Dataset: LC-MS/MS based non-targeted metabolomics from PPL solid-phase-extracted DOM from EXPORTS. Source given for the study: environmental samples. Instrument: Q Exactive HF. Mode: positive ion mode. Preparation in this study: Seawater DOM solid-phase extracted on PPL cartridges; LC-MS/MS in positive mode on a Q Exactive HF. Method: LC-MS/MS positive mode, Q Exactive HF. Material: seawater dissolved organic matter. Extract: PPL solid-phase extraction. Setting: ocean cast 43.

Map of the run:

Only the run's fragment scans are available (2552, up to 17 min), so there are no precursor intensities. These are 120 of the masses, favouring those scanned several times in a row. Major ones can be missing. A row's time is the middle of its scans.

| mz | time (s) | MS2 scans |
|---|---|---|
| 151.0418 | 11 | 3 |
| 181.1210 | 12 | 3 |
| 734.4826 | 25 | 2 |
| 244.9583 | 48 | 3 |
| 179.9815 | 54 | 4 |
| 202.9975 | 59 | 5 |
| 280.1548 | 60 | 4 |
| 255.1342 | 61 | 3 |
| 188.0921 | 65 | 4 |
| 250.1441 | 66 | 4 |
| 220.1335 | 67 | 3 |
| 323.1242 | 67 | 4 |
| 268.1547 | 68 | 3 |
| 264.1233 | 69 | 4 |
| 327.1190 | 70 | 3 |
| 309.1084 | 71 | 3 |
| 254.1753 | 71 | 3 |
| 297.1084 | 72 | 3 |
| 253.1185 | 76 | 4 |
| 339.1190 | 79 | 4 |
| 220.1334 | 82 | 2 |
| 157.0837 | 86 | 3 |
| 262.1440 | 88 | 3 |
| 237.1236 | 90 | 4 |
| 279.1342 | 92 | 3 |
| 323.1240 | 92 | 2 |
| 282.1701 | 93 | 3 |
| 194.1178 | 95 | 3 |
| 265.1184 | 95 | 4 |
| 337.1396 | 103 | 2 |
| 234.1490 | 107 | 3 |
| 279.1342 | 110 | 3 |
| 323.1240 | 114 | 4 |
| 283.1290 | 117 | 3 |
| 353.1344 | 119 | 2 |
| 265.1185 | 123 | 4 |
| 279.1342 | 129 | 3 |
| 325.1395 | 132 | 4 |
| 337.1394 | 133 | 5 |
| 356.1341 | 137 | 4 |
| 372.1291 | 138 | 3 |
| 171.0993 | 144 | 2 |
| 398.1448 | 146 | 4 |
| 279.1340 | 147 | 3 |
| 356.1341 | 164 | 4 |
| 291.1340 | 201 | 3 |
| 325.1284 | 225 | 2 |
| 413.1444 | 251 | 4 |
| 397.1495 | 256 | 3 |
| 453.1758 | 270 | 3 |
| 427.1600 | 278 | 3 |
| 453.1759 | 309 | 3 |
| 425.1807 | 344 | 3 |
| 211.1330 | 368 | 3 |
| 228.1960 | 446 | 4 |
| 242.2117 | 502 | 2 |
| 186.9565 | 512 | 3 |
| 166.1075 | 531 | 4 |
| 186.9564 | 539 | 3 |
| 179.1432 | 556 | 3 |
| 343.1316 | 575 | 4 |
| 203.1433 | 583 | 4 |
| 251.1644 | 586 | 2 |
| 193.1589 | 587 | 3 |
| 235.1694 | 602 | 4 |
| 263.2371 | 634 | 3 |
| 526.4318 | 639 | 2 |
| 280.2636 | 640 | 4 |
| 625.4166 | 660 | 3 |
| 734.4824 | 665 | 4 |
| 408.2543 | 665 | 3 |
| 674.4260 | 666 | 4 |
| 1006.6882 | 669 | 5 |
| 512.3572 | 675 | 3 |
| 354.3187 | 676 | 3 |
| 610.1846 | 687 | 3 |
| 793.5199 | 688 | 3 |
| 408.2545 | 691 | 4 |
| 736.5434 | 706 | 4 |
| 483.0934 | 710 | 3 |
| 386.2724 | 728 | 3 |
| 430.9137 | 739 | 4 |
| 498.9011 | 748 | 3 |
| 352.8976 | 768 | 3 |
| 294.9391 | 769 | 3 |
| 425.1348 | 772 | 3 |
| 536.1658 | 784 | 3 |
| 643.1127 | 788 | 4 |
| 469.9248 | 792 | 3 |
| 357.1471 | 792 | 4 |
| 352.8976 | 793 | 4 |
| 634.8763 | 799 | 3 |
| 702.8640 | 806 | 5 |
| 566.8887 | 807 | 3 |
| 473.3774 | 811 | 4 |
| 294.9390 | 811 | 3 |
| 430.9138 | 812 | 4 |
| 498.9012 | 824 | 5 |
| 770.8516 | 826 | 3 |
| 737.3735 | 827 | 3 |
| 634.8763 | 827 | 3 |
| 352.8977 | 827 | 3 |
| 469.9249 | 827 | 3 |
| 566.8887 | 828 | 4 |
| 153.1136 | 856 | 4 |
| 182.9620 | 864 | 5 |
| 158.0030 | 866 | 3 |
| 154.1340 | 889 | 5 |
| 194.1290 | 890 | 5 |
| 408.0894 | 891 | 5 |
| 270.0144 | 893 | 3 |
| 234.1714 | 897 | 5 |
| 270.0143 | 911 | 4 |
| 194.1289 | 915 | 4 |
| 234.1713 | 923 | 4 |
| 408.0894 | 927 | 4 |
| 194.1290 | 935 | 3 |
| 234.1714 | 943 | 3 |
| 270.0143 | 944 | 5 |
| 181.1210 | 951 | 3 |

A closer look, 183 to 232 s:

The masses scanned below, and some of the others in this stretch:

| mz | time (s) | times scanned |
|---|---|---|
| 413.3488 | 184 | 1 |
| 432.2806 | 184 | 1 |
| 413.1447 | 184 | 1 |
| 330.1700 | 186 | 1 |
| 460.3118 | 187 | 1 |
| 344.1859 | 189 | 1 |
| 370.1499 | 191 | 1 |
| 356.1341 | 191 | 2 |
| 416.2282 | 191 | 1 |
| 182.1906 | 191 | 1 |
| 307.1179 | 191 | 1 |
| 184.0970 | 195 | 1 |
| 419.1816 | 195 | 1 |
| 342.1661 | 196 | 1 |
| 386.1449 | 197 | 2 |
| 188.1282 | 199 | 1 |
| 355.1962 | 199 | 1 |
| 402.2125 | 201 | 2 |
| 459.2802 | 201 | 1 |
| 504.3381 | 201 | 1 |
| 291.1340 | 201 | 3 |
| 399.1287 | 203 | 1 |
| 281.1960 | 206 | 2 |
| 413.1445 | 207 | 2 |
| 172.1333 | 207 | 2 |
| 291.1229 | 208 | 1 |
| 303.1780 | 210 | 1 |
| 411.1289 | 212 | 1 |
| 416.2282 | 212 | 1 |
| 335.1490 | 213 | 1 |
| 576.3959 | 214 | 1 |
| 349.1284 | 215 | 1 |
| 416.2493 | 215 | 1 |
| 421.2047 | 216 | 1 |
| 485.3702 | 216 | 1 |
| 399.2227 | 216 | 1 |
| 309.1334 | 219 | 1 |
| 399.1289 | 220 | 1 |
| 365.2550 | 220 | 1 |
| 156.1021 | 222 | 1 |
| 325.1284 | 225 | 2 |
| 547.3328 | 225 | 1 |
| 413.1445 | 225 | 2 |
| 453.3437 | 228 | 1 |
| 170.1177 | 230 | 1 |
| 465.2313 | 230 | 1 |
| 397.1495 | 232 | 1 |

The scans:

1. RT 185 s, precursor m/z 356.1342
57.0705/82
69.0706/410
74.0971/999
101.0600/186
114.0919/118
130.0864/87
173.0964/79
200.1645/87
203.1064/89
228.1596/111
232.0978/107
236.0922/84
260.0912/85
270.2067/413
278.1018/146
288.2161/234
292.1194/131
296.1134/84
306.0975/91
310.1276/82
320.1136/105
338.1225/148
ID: Best ion formula, uncertain: C16H22NO8+.
Peak assignments: m/z 57.0705 C4H9+; m/z 69.0706 C5H9+; m/z 74.0971 C4H12N+; m/z 101.0600 C5H9O2+; m/z 114.0919 C6H12NO+; m/z 130.0864 C6H12NO2+; m/z 173.0964 C12H13O+; m/z 203.1064 C13H15O2+; m/z 232.0978 C13H14NO3+; m/z 236.0922 C12H14NO4+; m/z 292.1194 C15H18NO5+ (CH2O2 + H2O lost); m/z 296.1134 C14H18NO6+ (C2H4O2 lost); m/z 306.0975 C15H16NO6+; m/z 320.1136 C16H18NO6+ (2 H2O lost)

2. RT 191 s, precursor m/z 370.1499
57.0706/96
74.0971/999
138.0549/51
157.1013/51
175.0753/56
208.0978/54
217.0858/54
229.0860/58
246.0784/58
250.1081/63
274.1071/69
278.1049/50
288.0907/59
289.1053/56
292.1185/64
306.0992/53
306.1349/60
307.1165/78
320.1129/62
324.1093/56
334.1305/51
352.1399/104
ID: Best ion formula, uncertain: C17H24NO8+.
Peak assignments: m/z 57.0706 C4H9+; m/z 74.0971 C4H12N+; m/z 138.0549 C7H8NO2+; m/z 157.1013 C12H13+; m/z 175.0753 C11H11O2+; m/z 208.0978 C11H14NO3+; m/z 217.0858 C13H13O3+; m/z 229.0860 C14H13O3+; m/z 250.1081 C13H16NO4+; m/z 292.1185 C15H18NO5+ (C2H6O3 lost); m/z 306.0992 C15H16NO6+; m/z 306.1349 C16H20NO5+ (CH2O2 + H2O lost); m/z 324.1093 C15H18NO7+ (C2H6O lost); m/z 334.1305 C17H20NO6+ (2 H2O lost); m/z 352.1399 C17H22NO7+ (H2O lost)

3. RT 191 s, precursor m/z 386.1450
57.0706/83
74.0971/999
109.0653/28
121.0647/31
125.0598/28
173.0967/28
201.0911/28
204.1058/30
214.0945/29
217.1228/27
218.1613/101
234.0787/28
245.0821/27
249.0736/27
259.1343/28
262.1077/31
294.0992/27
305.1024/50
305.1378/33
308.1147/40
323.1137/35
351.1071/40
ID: Best ion formula, uncertain: C17H24NO9+. This ion alone may not settle the call.
Peak assignments: m/z 57.0706 C4H9+; m/z 305.1024 C16H17O6+; m/z 308.1147 C15H18NO6+ (C2H6O3 lost)

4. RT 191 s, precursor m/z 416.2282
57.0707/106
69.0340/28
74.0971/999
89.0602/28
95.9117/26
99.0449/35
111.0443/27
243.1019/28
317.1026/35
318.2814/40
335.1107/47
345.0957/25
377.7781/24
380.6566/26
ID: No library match. Candidate ion formulas, none certain: C20H34NO8+, score 0.40. Small ions: 74.0971 C4H12N+.

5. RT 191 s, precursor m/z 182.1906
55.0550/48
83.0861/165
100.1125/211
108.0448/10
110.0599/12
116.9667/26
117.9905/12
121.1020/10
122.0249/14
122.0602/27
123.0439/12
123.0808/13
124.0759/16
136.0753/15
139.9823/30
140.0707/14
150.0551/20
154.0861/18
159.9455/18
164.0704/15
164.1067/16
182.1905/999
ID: Composition C12H24N+; not identified further. Class: Organonitrogen compounds. A better scan would help confirm this.
Peak assignments: m/z 55.0550 C4H7+; m/z 83.0861 C6H11+ (C6H13N lost); m/z 100.1125 C6H14N+ (C6H10 lost); m/z 182.1905 C12H24N+ (precursor)

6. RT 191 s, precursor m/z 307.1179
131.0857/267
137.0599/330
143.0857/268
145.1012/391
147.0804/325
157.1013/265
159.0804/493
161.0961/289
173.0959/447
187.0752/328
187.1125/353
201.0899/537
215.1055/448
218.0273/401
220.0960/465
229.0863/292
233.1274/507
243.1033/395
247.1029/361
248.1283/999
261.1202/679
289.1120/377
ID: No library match. No formula scored well. Mass differences fit CH2O2 + H2O to 243.1033, C6H8O6 to 131.0857. Small ions: 143.0857 C11H11+, 131.0857 C10H11+.

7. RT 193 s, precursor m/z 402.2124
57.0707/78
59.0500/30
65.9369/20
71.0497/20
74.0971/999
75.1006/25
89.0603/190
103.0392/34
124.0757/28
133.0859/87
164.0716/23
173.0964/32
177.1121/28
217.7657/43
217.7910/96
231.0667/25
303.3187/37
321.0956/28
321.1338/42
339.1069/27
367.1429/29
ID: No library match. Candidate ion formulas, none certain: C19H32NO8+, score 0.56. Under C19H32NO8+: fragments: 321.1338 C17H21O6+, 133.0859 C6H13O3+, 89.0603 C4H9O2+, 57.0707 C4H9+.

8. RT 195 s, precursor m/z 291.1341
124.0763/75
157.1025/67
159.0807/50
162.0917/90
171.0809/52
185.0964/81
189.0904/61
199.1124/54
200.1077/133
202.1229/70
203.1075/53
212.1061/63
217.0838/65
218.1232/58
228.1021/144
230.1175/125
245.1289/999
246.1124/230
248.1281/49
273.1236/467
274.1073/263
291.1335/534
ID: Composition C15H19N2O4+; not identified further.
Peak assignments: m/z 124.0763 C7H10NO+; m/z 157.1025 C12H13+; m/z 159.0807 C11H11O+; m/z 162.0917 C10H12NO+; m/z 171.0809 C12H11O+; m/z 185.0964 C13H13O+; m/z 199.1124 C14H15O+ (CH4N2O3 lost); m/z 200.1077 C13H14NO+ (C2H5NO3 lost); m/z 202.1229 C13H16NO+ (C2H3NO3 lost); m/z 203.1075 C13H15O2+ (C2H4N2O2 lost); m/z 228.1021 C14H14NO2+ (CH5NO2 lost); m/z 230.1175 C14H16NO2+ (CH3NO2 lost); m/z 245.1289 C14H17N2O2+ (CH2O2 lost); m/z 273.1236 C15H17N2O3+ (H2O lost); m/z 291.1335 C15H19N2O4+ (precursor)

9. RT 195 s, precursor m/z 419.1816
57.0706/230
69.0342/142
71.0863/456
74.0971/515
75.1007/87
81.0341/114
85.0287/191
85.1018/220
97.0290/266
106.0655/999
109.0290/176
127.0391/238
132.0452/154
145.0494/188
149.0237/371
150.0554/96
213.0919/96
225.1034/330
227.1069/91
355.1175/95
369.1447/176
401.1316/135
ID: Ion C21H27N2O7+, likely [M+H]+ of C21H26N2O7; structure open.
Peak assignments: m/z 57.0706 C4H9+; m/z 69.0342 C4H5O+; m/z 71.0863 C5H11+; m/z 74.0971 C4H12N+; m/z 81.0341 C5H5O+; m/z 85.0287 C4H5O2+; m/z 85.1018 C6H13+; m/z 97.0290 C5H5O2+; m/z 106.0655 C7H8N+; m/z 109.0290 C6H5O2+; m/z 127.0391 C6H7O3+; m/z 132.0452 C8H6NO+; m/z 145.0494 C6H9O4+; m/z 149.0237 C8H5O3+; m/z 150.0554 C8H8NO2+; m/z 213.0919 C14H13O2+; m/z 225.1034 C14H13N2O+

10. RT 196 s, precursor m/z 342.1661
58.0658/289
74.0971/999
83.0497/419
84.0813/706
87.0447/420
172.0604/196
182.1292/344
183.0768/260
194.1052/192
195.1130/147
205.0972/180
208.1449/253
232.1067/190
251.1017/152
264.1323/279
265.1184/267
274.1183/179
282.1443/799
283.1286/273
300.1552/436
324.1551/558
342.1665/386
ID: Best ion formula, uncertain: C15H24N3O6+.
Peak assignments: m/z 58.0658 C3H8N+; m/z 74.0971 C4H12N+; m/z 83.0497 C5H7O+; m/z 84.0813 C5H10N+; m/z 87.0447 C4H7O2+; m/z 172.0604 C7H10NO4+; m/z 182.1292 C9H16N3O+; m/z 183.0768 C8H11N2O3+; m/z 194.1052 C10H14N2O2+•; m/z 195.1130 C10H15N2O2+; m/z 205.0972 C11H13N2O2+; m/z 208.1449 C11H18N3O+; m/z 265.1184 C13H17N2O4+ (C2H7NO2 lost); m/z 342.1665 C15H24N3O6+ (precursor)

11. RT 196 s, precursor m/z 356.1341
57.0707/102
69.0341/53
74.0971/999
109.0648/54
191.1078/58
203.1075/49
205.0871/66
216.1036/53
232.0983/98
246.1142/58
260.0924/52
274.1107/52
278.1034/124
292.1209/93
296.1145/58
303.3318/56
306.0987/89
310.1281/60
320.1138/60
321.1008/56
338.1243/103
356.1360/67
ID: Composition C16H22NO8+; not identified further.
Peak assignments: m/z 57.0707 C4H9+; m/z 69.0341 C4H5O+; m/z 74.0971 C4H12N+; m/z 109.0648 C7H9O+; m/z 191.1078 C12H15O2+; m/z 203.1075 C13H15O2+; m/z 205.0871 C12H13O3+; m/z 216.1036 C13H14NO2+; m/z 232.0983 C13H14NO3+; m/z 246.1142 C14H16NO3+; m/z 260.0924 C14H14NO4+; m/z 278.1034 C14H16NO5+ (C2H6O3 lost); m/z 296.1145 C14H18NO6+ (C2H4O2 lost); m/z 306.0987 C15H16NO6+; m/z 320.1138 C16H18NO6+ (2 H2O lost); m/z 338.1243 C16H20NO7+ (H2O lost); m/z 356.1360 C16H22NO8+ (precursor)

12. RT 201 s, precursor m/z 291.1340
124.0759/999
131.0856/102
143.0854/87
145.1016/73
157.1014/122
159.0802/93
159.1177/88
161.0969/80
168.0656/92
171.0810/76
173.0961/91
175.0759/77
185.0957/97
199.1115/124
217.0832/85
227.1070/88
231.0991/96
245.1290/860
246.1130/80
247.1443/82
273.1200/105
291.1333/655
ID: Ion C15H19N2O4+, likely [M+H]+ of C15H18N2O4; structure open.
Peak assignments: m/z 124.0759 C7H10NO+; m/z 131.0856 C10H11+; m/z 143.0854 C11H11+; m/z 145.1016 C11H13+; m/z 157.1014 C12H13+; m/z 159.0802 C11H11O+; m/z 159.1177 C12H15+; m/z 161.0969 C11H13O+; m/z 168.0656 C8H10NO3+; m/z 171.0810 C12H11O+; m/z 173.0961 C12H13O+; m/z 175.0759 C11H11O2+; m/z 245.1290 C14H17N2O2+ (CH2O2 lost); m/z 246.1130 C14H16NO3+ (CH3NO lost); m/z 247.1443 C14H19N2O2+ (CO2 lost); m/z 291.1333 C15H19N2O4+ (precursor)

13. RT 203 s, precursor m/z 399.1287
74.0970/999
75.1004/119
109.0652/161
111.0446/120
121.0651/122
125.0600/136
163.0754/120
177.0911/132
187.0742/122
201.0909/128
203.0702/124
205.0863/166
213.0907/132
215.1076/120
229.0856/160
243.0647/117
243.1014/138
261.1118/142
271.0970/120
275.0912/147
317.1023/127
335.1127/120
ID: Ion C18H23O10+, likely [M+H]+ of C18H22O10; structure open.
Peak assignments: m/z 109.0652 C7H9O+; m/z 111.0446 C6H7O2+; m/z 121.0651 C8H9O+; m/z 125.0600 C7H9O2+; m/z 163.0754 C10H11O2+; m/z 177.0911 C11H13O2+; m/z 201.0909 C13H13O2+; m/z 203.0702 C12H11O3+; m/z 205.0863 C12H13O3+; m/z 215.1076 C14H15O2+; m/z 271.0970 C16H15O4+; m/z 317.1023 C17H17O6+

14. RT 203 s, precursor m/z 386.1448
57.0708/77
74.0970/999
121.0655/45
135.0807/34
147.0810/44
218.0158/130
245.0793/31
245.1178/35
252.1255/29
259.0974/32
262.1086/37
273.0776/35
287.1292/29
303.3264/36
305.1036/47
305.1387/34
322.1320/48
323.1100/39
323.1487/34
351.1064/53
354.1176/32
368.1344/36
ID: Best ion formula, uncertain: C17H24NO9+. A better scan would help confirm this.
Peak assignments: m/z 57.0708 C4H9+; m/z 74.0970 C4H12N+; m/z 121.0655 C8H9O+; m/z 147.0810 C10H11O+; m/z 305.1036 C16H17O6+

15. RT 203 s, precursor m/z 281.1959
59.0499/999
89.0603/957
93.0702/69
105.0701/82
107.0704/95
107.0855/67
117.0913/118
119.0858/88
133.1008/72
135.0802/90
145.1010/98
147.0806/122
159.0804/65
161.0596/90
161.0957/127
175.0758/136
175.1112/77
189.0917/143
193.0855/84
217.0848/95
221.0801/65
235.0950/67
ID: Ion C13H29O6+, likely [M+H]+ of C13H28O6; structure open.
Peak assignments: m/z 59.0499 C3H7O+; m/z 89.0603 C4H9O2+; m/z 93.0702 C7H9+; m/z 105.0701 C8H9+; m/z 107.0704 C4H11O3+; m/z 107.0855 C8H11+; m/z 117.0913 C6H13O2+; m/z 119.0858 C9H11+; m/z 133.1008 C10H13+; m/z 135.0802 C9H11O+; m/z 145.1010 C11H13+; m/z 147.0806 C10H11O+

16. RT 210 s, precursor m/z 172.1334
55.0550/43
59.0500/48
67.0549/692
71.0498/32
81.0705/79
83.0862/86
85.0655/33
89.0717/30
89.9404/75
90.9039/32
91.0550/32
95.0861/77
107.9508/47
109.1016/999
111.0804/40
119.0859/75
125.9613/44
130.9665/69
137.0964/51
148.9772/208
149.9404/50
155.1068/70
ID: Ion C9H18NO2+, likely [M+NH4]+ of C9H14O2; structure open.
Peak assignments: m/z 55.0550 C4H7+; m/z 59.0500 C3H7O+; m/z 67.0549 C5H7+; m/z 81.0705 C6H9+ (C3H9NO2 lost); m/z 83.0862 C6H11+ (C3H7NO2 lost); m/z 95.0861 C7H11+ (C2H7NO2 lost); m/z 109.1016 C8H13+ (CH5NO2 lost); m/z 111.0804 C7H11O+ (C2H7NO lost); m/z 119.0859 C9H11+ (2 H2O + NH3 lost); m/z 137.0964 C9H13O+ (H2O + NH3 lost); m/z 155.1068 C9H15O2+ (NH3 lost)

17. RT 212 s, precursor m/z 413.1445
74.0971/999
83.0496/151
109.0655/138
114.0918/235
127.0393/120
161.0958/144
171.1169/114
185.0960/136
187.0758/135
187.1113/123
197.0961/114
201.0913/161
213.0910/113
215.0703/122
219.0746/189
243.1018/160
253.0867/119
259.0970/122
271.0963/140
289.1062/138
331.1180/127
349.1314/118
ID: Best ion formula, uncertain: C19H25O10+.
Peak assignments: m/z 83.0496 C5H7O+; m/z 109.0655 C7H9O+; m/z 127.0393 C6H7O3+; m/z 161.0958 C11H13O+; m/z 171.1169 C13H15+; m/z 185.0960 C13H13O+; m/z 187.0758 C12H11O2+; m/z 197.0961 C14H13O+; m/z 201.0913 C13H13O2+; m/z 213.0910 C14H13O2+; m/z 215.0703 C13H11O3+; m/z 243.1018 C15H15O3+; m/z 253.0867 C16H13O3+; m/z 259.0970 C15H15O4+; m/z 331.1180 C18H19O6+

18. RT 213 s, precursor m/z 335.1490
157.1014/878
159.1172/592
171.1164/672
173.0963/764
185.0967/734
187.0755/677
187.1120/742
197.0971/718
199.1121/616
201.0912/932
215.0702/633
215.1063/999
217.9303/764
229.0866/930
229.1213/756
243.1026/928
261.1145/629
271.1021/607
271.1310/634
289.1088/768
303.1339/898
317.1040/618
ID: Composition C18H23O6+; not identified further.
Peak assignments: m/z 157.1014 C12H13+; m/z 159.1172 C12H15+; m/z 173.0963 C12H13O+; m/z 185.0967 C13H13O+; m/z 187.0755 C12H11O2+; m/z 187.1120 C13H15O+; m/z 197.0971 C14H13O+; m/z 199.1121 C14H15O+; m/z 201.0912 C13H13O2+; m/z 215.0702 C13H11O3+; m/z 229.0866 C14H13O3+; m/z 243.1026 C15H15O3+ (C3H8O3 lost); m/z 289.1088 C16H17O5+ (C2H6O lost)

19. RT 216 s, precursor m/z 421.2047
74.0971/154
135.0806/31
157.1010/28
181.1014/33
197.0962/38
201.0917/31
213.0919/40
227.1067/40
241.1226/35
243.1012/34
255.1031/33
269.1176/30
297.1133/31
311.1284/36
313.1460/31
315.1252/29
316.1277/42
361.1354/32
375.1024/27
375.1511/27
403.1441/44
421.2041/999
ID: Best ion formula, uncertain: C17H34NaO10+. This ion alone may not settle the call.

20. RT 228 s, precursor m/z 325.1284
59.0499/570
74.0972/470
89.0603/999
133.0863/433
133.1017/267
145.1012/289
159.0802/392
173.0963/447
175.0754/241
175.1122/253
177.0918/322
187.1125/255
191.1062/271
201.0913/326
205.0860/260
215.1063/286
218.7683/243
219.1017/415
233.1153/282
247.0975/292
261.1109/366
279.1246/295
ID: Ion C16H21O7+, likely [M+H]+ of C16H20O7; structure open.
Peak assignments: m/z 59.0499 C3H7O+; m/z 89.0603 C4H9O2+; m/z 133.0863 C6H13O3+; m/z 133.1017 C10H13+; m/z 145.1012 C11H13+; m/z 159.0802 C11H11O+; m/z 173.0963 C12H13O+; m/z 175.0754 C11H11O2+; m/z 175.1122 C12H15O+; m/z 177.0918 C11H13O2+; m/z 187.1125 C13H15O+; m/z 201.0913 C13H13O2+; m/z 205.0860 C12H13O3+; m/z 219.1017 C13H15O3+; m/z 247.0975 C14H15O4+ (C2H6O3 lost); m/z 279.1246 C15H19O5+ (CH2O2 lost)
Ranked candidates for C16H20O7 [M+H]+: CC(C)(O)C1C2C(=O)OC1C1(C)OC(=O)C34OC3CC2(O)C14C 10%; not listed 90%

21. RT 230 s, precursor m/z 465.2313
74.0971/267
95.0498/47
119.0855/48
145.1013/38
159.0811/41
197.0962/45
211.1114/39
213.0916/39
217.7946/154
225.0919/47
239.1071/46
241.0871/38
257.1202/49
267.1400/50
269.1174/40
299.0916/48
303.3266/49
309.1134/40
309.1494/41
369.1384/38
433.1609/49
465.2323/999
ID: Best ion formula, uncertain: C19H38NaO11+. This ion alone may not settle the call.

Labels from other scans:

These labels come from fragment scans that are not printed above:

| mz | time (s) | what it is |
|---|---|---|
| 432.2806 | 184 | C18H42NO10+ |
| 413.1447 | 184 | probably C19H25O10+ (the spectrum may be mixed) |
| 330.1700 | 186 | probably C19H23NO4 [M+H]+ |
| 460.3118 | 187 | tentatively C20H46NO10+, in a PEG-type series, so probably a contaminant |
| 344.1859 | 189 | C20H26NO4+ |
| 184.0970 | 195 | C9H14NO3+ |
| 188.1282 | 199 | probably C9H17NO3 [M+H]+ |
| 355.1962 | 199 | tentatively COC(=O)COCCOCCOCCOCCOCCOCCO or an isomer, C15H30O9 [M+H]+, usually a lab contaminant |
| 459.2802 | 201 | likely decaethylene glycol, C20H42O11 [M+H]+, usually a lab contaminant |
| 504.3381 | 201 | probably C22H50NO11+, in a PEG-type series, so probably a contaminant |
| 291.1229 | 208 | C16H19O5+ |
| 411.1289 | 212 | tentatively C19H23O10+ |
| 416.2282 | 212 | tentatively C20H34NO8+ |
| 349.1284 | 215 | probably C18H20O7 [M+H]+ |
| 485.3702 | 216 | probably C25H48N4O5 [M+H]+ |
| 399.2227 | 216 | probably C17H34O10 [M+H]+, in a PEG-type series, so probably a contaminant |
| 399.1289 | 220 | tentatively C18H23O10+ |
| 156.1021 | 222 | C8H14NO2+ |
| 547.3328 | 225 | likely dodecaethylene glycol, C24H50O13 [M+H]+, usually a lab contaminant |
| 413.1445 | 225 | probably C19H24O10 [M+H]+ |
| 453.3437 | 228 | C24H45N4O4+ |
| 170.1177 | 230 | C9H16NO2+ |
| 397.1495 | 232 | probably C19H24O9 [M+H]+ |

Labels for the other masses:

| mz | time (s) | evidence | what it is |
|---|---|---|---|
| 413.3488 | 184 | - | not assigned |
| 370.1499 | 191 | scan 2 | tentatively C17H24NO8+ |
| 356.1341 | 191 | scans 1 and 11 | tentatively C16H22NO8+ |
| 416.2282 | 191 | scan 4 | not assigned |
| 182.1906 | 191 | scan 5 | probably C12H24N+ |
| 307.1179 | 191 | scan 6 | not assigned |
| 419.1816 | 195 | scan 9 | probably C21H26N2O7 [M+H]+ |
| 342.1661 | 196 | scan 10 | tentatively C15H24N3O6+ |
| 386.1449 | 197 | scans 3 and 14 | tentatively C17H24NO9+ |
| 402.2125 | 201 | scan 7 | not assigned |
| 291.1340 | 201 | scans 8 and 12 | probably C15H18N2O4 [M+H]+ |
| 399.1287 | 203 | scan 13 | probably C18H22O10 [M+H]+ |
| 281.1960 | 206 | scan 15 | probably C13H28O6 [M+H]+ |
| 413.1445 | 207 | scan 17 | tentatively C19H25O10+ |
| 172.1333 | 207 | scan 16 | probably C9H14O2 [M+NH4]+ |
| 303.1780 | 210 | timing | probably [M+Na]+ of the molecule that gives 281.1960 (C13H28O6) |
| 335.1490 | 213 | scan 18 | C18H23O6+ |
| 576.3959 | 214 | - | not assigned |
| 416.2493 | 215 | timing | probably [M+NH4]+ of the molecule that gives 399.2227 (C17H34O10), in a PEG-type series, so probably a contaminant |
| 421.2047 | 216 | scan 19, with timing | probably [M+Na]+ of the molecule that gives 399.2227 (C17H34O10), in a PEG-type series, so probably a contaminant |
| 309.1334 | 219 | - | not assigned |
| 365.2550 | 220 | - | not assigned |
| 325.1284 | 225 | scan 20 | probably C16H20O7 [M+H]+ |
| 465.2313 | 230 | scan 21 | tentatively C19H38NaO11+ |

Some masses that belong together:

- At 206 s, 2 masses probably come from one molecule, C13H28O6: 281.1960 [M+H]+ and 303.1780 [M+Na]+.
- At 216 s, 3 masses probably come from one molecule, C17H34O10, in a PEG-type series, so probably a contaminant: 399.2227 [M+H]+, 421.2047 [M+Na]+ and 416.2493 [M+NH4]+.